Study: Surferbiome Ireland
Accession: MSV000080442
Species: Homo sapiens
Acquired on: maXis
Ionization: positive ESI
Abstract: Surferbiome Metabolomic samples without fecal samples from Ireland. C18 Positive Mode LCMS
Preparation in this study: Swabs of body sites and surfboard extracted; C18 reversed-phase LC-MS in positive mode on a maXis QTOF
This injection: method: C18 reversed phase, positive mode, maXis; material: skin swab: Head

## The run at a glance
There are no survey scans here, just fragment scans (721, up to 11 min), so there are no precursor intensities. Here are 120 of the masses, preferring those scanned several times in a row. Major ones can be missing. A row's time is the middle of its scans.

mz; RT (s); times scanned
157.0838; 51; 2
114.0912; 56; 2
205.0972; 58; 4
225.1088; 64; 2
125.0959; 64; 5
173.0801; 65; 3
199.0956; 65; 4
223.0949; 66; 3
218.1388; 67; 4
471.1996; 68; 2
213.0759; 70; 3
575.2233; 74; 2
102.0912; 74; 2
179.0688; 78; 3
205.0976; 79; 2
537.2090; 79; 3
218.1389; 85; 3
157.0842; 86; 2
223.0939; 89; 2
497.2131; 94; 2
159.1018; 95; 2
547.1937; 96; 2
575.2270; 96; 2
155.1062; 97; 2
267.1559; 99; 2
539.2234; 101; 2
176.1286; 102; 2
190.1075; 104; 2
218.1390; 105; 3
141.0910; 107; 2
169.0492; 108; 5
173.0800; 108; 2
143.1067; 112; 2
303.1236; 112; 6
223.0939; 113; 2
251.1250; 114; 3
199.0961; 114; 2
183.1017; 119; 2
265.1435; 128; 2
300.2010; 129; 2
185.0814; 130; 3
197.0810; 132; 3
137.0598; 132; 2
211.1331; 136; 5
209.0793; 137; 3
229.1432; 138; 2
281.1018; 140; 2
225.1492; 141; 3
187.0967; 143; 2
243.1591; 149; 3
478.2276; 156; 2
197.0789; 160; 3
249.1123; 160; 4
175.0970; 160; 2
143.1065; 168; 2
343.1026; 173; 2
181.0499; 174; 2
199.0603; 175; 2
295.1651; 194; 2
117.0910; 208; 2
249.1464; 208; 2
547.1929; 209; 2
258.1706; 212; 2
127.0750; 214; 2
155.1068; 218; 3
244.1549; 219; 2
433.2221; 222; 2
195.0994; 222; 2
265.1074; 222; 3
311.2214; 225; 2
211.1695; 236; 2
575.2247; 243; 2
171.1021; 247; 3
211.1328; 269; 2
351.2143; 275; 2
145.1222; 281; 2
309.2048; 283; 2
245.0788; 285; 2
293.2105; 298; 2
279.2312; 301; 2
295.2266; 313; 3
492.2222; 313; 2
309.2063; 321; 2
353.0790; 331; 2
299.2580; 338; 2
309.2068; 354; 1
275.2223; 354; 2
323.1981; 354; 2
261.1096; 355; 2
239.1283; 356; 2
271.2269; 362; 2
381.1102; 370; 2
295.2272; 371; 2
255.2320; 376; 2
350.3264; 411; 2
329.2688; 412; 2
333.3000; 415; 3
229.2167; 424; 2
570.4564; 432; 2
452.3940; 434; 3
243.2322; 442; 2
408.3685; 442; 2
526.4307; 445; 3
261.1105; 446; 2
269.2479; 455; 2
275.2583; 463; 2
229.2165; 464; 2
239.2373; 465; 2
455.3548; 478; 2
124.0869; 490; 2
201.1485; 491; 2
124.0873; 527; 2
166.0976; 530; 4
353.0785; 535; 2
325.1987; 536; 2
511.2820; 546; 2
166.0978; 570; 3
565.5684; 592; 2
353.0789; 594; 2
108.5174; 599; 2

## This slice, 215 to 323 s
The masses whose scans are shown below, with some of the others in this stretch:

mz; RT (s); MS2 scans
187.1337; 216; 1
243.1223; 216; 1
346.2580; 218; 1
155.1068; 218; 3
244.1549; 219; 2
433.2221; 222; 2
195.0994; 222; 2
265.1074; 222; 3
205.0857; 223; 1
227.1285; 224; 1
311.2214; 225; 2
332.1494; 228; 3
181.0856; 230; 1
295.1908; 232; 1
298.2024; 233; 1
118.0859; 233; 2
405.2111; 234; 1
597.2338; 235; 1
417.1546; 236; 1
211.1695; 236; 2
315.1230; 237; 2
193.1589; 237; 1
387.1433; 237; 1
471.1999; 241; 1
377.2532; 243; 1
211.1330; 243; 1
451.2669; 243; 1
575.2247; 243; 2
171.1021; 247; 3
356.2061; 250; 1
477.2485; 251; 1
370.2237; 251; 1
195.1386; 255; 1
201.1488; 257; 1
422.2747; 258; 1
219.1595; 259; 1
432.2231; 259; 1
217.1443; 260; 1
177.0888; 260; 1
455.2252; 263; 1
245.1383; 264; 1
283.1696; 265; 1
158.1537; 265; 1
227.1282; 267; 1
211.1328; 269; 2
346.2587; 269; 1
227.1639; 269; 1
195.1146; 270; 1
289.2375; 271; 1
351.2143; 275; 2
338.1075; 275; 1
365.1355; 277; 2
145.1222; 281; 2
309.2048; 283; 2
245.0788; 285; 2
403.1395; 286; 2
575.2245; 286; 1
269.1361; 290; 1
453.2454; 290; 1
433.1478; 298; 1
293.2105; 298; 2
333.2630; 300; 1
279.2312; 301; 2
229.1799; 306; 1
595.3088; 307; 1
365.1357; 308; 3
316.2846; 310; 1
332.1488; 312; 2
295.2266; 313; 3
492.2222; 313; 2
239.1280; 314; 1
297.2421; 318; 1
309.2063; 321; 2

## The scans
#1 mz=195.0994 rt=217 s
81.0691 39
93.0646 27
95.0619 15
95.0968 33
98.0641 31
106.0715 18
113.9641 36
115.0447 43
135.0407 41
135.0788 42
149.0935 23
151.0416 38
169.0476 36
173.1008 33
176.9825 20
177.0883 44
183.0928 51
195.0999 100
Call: Ion formula probably C9H16NaO3+. A better scan would help confirm this.

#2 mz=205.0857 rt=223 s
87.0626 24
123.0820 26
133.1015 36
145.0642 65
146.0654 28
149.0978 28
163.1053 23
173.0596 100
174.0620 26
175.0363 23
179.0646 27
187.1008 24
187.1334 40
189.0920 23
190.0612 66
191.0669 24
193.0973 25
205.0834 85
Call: Neutral losses: CH4O to 173.0596, C2H4O2 to 145.0642. Candidate ion formulas, none certain: C12H13O3+ 0.74. Assuming C12H13O3+: assigned product ions: 173.0596 C11H9O2+, 145.0642 C10H9O+, 133.1015 C10H13+. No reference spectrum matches.

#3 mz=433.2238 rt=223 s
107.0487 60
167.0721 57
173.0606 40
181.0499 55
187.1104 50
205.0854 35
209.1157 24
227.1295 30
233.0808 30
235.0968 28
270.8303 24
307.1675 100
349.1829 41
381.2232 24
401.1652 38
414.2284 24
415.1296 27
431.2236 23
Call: Ion formula C24H33O7+; adduct and structure open. A better scan would help confirm this.

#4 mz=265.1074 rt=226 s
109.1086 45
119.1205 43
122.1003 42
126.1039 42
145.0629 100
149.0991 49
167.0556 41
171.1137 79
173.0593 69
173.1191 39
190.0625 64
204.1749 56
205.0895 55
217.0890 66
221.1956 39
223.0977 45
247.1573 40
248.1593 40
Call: Ion formula probably C14H17O5+. Some main peaks are unassigned, so the spectrum may be mixed.

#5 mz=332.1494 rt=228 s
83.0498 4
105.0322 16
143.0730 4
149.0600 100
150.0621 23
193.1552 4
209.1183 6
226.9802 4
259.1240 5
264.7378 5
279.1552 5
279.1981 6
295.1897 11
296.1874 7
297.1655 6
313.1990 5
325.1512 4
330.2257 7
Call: Ion formula probably C18H22NO5+. Confidence 0.81.
Peak assignments: m/z 83.0498 C5H7O+; m/z 149.0600 C9H9O2+ (C9H13NO3 lost); m/z 209.1183 C12H17O3+ (C6H5NO2 lost)

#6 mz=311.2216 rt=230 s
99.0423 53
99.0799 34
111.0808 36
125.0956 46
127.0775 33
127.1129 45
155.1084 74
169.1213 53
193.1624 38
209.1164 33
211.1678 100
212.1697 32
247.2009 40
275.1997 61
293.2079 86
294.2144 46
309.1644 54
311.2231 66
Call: C18H31O4+; most likely C18H30O4 as [M+H]+. No structure assigned. Some main peaks are unassigned, so the spectrum may be mixed.

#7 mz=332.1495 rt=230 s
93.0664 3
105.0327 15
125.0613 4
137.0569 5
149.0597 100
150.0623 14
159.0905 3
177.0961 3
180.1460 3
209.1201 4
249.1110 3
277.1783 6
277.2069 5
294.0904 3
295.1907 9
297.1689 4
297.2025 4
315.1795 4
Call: Ion formula probably C18H22NO5+. Confidence 0.87.
Peak assignments: m/z 105.0327 C7H5O+; m/z 149.0597 C9H9O2+ (C9H13NO3 lost)

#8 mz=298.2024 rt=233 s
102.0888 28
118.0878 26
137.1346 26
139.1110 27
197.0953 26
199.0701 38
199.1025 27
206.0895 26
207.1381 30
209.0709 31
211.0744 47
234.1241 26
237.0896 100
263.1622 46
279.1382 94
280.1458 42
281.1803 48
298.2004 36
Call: Ion formula probably C16H28NO4+. Some main peaks are unassigned, so the spectrum may be mixed.

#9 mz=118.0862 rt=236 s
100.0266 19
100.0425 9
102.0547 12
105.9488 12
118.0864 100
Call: Ion formula probably C5H12NO2+.

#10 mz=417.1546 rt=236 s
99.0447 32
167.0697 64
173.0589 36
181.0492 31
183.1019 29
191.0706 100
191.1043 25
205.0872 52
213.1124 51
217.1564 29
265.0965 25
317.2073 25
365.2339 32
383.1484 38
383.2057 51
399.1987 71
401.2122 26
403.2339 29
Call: Ion formula probably C22H25O8+.

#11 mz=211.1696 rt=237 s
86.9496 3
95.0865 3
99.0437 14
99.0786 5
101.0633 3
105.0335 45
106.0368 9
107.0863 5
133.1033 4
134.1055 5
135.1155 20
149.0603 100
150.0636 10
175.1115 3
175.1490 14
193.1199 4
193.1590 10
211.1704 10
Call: Ion formula C13H23O2+; adduct and structure open. A better scan would help confirm this. Some main peaks are unassigned, so the spectrum may be mixed.

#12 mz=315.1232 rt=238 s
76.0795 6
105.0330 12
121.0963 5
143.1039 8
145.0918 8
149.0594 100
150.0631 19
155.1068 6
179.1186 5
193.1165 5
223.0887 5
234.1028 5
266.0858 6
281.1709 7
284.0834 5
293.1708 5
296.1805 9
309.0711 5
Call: C18H19O5+; most likely C18H18O5 as [M+H]+. No structure assigned. Confidence 0.84.
Peak assignments: m/z 105.0330 C7H5O+; m/z 149.0594 C9H9O2+ (C9H10O3 lost)
Candidates for C18H18O5 [M+H]+, with the chance of each: Diethylene glycol dibenzoate, O=C(OCCOCCOC(=O)c1ccccc1)c1ccccc1, p=21%; other, p=79%

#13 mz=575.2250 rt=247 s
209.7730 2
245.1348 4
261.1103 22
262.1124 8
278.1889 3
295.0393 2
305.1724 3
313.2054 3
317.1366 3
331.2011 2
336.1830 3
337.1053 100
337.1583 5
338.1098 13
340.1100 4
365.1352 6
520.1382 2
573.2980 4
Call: Ion formula probably C31H36NaO9+. Confidence 0.60.
Peak assignments: m/z 245.1348 C10H22NaO5+; m/z 261.1103 C13H18NaO4+; m/z 365.1352 C20H22NaO5+

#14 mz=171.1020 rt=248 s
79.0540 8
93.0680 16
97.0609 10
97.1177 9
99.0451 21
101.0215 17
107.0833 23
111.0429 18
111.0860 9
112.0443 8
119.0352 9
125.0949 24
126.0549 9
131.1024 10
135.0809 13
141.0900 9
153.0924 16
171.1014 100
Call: Ion formula C9H15O3+; adduct and structure open. A better scan would help confirm this.

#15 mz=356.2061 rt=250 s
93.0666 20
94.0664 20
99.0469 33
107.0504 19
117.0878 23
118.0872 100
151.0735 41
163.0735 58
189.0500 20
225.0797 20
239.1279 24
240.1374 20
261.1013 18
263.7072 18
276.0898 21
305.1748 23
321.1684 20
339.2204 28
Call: Neutral losses: H2O + NH3 to 321.1684. Fragments with one fitting formula: 118.0872 C5H12NO2+. Formula: undetermined. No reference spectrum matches.

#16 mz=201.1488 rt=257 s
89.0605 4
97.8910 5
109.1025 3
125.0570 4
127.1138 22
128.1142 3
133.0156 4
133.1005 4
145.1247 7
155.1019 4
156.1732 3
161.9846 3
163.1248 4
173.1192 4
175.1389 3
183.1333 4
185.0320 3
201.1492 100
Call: Ion formula C11H21O3+; adduct and structure open. May be an in-source fragment.

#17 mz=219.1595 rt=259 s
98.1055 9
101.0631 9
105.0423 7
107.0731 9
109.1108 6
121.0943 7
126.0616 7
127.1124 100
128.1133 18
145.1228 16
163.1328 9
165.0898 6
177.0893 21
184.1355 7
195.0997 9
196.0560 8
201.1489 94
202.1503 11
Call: Tentatively the lipid MG 8:0 (C11H22O4, [M+H]+). A better scan would help confirm this. Confidence 0.52.
Peak assignments: m/z 127.1124 C8H15O+ (C3H8O3 lost); m/z 145.1228 C8H17O2+ (C3H6O2 lost); m/z 163.1328 C8H19O3+ (C3H4O lost); m/z 201.1489 C11H21O3+ (H2O lost)

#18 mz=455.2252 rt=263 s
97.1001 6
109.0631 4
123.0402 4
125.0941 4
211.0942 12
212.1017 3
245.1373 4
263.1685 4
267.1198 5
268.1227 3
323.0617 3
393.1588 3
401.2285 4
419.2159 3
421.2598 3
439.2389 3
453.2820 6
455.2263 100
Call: Ion formula C21H36NaO9+; adduct and structure open. This ion alone may not settle the call.

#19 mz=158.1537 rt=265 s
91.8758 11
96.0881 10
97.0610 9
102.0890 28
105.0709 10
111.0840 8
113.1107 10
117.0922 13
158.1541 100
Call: Ion formula probably C9H20NO+. A better scan would help confirm this.

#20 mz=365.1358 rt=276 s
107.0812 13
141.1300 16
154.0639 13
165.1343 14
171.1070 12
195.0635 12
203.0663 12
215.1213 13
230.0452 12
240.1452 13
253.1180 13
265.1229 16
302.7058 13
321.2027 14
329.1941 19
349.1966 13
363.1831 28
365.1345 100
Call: Ion formula C20H22NaO5+; adduct and structure open. This ion alone may not settle the call. Some main peaks are unassigned, so the spectrum may be mixed.

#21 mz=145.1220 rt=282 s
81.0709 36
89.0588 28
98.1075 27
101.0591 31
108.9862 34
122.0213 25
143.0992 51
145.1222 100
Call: Ion formula probably C8H17O2+.

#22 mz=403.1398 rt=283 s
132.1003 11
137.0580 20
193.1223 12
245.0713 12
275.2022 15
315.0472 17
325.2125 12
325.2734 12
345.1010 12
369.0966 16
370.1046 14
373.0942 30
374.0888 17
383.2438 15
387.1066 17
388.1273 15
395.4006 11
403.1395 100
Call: C21H23O8+; most likely C21H22O8 as [M+H]+. No structure assigned. Some main peaks are unassigned, so the spectrum may be mixed.

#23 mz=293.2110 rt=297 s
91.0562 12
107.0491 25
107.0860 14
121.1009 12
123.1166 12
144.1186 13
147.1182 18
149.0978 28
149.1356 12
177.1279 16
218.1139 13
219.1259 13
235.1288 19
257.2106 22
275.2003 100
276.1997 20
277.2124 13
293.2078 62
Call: Neutral losses: H2O to 275.2003. Candidate ion formulas, none certain: C18H29O3+ 0.95. Assuming C18H29O3+: assigned ions: 275.2003 C18H27O2+, 177.1279 C12H17O+, 123.1166 C9H15+, 121.1009 C9H13+, 107.0860 C8H11+, 107.0491 C7H7O+. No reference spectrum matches.

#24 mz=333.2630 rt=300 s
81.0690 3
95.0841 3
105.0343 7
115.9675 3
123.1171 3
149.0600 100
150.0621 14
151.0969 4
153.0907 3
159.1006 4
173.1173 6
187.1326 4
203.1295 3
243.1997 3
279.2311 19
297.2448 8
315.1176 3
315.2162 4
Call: Ion formula probably C18H37O5+. A better scan would help confirm this.

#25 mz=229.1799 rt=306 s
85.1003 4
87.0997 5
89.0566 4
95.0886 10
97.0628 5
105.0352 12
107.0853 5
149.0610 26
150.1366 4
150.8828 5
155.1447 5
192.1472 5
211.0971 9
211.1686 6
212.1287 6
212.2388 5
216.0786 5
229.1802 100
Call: Ion formula probably C13H25O3+.

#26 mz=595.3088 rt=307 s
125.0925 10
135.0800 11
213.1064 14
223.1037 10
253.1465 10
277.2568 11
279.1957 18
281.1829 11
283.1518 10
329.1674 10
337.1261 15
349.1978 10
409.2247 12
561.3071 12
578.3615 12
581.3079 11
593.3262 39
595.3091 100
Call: Ion formula probably C29H48NaO11+. This ion alone may not settle the call.

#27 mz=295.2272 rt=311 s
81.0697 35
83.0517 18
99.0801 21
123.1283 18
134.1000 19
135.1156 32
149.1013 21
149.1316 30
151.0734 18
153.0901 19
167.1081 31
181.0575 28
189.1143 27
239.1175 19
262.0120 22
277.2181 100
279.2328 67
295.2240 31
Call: Ion formula C18H31O3+; adduct and structure open.

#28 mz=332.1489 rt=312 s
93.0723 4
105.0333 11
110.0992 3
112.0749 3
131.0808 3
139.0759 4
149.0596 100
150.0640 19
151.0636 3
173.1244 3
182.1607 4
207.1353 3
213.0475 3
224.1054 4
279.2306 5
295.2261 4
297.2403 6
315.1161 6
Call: Ion formula probably C18H22NO5+. Confidence 0.60.
Peak assignments: m/z 105.0333 C7H5O+; m/z 149.0596 C9H9O2+ (C9H13NO3 lost)

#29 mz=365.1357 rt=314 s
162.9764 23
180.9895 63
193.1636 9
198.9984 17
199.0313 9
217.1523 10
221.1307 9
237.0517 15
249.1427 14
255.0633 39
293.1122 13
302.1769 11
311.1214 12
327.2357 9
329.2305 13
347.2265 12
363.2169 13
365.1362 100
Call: Ion formula probably C20H22NaO5+. A better scan would help confirm this.

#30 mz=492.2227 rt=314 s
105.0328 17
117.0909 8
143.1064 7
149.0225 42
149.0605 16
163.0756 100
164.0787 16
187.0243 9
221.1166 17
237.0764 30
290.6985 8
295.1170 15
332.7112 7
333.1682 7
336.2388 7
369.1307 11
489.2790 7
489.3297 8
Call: Ion formula probably C25H34NO9+. A better scan would help confirm this. Confidence 0.69.
Peak assignments: m/z 105.0328 C7H5O+; m/z 117.0909 C6H13O2+; m/z 143.1064 C8H15O2+; m/z 149.0225 C8H5O3+; m/z 149.0605 C9H9O2+; m/z 163.0756 C10H11O2+; m/z 187.0243 C7H7O6+; m/z 221.1166 C13H17O3+; m/z 237.0764 C12H13O5+; m/z 295.1170 C15H19O6+ (C10H15NO3 lost); m/z 333.1682 C19H25O5+ (C6H9NO4 lost)

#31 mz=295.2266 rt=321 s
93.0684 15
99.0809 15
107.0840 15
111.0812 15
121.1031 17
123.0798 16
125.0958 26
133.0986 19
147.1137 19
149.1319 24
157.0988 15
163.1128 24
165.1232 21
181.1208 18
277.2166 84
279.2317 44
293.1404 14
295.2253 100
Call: Ion formula C18H31O3+; adduct and structure open.

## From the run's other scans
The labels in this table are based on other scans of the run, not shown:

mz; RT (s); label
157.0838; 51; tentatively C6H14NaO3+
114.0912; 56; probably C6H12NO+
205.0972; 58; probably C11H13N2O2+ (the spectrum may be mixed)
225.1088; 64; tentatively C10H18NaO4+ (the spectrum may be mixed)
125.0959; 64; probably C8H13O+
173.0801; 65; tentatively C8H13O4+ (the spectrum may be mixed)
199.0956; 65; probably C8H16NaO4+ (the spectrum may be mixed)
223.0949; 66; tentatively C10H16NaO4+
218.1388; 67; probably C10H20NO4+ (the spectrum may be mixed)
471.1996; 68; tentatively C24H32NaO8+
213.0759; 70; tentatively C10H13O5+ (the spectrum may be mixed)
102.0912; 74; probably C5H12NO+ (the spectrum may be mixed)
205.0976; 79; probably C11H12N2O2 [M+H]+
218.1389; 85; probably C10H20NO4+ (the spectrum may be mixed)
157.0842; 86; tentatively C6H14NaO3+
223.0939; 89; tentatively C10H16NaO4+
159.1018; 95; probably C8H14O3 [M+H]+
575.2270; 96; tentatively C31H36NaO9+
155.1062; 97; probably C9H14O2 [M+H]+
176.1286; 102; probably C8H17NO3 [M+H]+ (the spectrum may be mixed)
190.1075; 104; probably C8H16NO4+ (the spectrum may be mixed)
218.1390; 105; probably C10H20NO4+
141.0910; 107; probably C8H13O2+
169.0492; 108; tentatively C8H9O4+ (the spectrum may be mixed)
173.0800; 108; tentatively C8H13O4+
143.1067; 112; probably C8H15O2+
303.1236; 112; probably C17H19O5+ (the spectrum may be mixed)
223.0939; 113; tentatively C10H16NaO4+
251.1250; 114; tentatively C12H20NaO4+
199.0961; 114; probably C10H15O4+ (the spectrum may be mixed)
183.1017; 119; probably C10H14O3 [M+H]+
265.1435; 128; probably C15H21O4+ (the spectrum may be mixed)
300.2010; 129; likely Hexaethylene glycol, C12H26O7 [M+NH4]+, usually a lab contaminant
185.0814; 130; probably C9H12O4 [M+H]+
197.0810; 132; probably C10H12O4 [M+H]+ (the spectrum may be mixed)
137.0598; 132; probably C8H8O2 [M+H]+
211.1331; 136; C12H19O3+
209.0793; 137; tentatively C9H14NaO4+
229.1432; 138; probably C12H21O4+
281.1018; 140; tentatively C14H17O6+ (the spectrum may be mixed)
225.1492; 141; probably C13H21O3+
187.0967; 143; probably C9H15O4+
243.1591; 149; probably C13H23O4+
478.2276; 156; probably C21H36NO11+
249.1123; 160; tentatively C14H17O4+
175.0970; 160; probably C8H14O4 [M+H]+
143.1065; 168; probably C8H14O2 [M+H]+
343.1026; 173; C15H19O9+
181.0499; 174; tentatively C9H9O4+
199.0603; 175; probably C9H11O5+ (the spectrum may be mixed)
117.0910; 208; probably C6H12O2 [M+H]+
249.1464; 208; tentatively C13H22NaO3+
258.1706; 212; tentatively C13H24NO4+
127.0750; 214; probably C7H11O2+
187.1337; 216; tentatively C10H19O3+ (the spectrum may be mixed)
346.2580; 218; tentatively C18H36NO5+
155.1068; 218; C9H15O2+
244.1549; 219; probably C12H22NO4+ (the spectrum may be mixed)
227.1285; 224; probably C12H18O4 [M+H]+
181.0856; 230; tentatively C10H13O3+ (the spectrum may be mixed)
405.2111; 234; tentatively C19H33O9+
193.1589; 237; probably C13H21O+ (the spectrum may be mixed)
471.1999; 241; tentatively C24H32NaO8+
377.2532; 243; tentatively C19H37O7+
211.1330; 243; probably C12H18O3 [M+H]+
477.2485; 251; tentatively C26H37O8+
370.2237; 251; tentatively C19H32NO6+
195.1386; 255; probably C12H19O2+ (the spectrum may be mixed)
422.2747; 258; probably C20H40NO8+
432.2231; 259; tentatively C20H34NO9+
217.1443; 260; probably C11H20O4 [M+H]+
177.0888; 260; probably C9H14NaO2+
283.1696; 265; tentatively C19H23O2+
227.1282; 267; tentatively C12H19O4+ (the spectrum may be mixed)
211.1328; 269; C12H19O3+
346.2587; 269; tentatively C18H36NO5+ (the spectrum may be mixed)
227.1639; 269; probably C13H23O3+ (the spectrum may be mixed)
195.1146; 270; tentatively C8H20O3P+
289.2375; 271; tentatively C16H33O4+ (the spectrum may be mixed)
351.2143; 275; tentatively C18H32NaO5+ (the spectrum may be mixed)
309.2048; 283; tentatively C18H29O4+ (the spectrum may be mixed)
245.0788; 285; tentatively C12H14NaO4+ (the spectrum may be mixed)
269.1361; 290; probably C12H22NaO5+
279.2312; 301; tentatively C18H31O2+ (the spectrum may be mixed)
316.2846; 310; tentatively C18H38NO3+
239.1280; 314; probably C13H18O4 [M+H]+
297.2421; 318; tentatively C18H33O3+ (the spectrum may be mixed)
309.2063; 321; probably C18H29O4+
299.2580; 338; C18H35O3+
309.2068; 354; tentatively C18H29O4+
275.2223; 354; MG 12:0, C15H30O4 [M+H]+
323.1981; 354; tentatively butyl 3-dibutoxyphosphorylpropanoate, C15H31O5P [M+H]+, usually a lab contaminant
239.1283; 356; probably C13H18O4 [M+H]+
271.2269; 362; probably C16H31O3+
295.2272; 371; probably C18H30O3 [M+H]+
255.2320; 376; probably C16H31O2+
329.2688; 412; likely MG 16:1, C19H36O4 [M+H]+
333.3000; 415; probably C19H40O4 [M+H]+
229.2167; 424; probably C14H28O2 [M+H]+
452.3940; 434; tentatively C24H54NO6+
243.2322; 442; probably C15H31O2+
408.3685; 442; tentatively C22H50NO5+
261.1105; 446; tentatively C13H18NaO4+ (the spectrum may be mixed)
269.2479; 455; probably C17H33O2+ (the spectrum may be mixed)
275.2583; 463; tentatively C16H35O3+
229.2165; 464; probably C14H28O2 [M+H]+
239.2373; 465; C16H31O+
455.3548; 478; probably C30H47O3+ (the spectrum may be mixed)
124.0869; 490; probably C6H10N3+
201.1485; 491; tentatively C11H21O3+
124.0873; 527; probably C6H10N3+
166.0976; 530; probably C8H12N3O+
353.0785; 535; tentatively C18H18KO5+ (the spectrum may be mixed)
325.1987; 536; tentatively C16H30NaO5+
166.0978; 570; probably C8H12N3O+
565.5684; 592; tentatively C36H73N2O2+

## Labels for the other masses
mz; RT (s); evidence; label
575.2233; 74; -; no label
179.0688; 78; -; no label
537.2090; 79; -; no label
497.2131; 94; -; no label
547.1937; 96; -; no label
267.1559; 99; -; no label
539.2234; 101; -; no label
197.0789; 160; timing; probably [M+Na]+ of the molecule that gives 175.0970 (C8H14O4)
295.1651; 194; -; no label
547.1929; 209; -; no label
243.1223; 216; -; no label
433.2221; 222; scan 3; probably C24H33O7+
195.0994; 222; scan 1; tentatively C9H16NaO3+
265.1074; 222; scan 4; tentatively C14H17O5+ (the spectrum may be mixed)
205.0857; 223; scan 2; no label
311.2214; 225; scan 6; probably C18H30O4 [M+H]+ (the spectrum may be mixed)
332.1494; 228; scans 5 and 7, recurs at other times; tentatively C18H22NO5+ (perhaps background, or a peak's tail)
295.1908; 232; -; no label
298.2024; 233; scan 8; tentatively C16H28NO4+ (the spectrum may be mixed)
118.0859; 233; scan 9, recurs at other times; tentatively C5H12NO2+ (perhaps background, or a peak's tail)
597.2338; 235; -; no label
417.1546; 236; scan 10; tentatively C22H25O8+
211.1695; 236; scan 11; probably C13H23O2+ (the spectrum may be mixed)
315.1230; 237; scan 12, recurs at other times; probably C18H18O5 [M+H]+ (perhaps background, or a peak's tail)
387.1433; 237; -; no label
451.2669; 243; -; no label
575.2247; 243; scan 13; tentatively C31H36NaO9+
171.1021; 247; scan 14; probably C9H15O3+
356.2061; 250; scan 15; no label
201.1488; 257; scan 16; probably C11H21O3+
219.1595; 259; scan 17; tentatively MG 8:0, C11H22O4 [M+H]+
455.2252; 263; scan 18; probably C21H36NaO9+
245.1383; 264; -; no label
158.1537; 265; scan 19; tentatively C9H20NO+
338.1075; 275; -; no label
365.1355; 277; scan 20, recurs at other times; probably C20H22NaO5+ (the spectrum may be mixed) (perhaps background, or a peak's tail)
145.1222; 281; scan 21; tentatively C8H17O2+
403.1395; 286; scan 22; probably C21H22O8 [M+H]+ (the spectrum may be mixed)
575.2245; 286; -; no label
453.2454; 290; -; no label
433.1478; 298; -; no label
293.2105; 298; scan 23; no label
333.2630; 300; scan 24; tentatively C18H37O5+
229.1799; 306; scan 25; tentatively C13H25O3+
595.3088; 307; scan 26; tentatively C29H48NaO11+
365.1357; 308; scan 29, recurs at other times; tentatively C20H22NaO5+ (perhaps background, or a peak's tail)
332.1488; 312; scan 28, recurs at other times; tentatively C18H22NO5+ (perhaps background, or a peak's tail)
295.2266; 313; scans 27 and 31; probably C18H31O3+
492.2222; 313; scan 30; tentatively C25H34NO9+
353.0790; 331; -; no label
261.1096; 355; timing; probably [M+Na]+ of the molecule that gives 239.1283 (C13H18O4)
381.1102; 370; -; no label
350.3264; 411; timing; probably [M+NH4]+ of the molecule that gives 333.3000 (C19H40O4)
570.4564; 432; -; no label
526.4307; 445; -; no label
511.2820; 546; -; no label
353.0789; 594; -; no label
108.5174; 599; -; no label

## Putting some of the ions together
- At 160 s, 2 masses probably come from one molecule, C8H14O4: 175.0970 [M+H]+ and 197.0789 [M+Na]+.
- At 356 s, 2 masses probably come from one molecule, C13H18O4: 239.1283 [M+H]+ and 261.1096 [M+Na]+.
- At 415 s, 2 masses probably come from one molecule, C19H40O4: 333.3000 [M+H]+ and 350.3264 [M+NH4]+.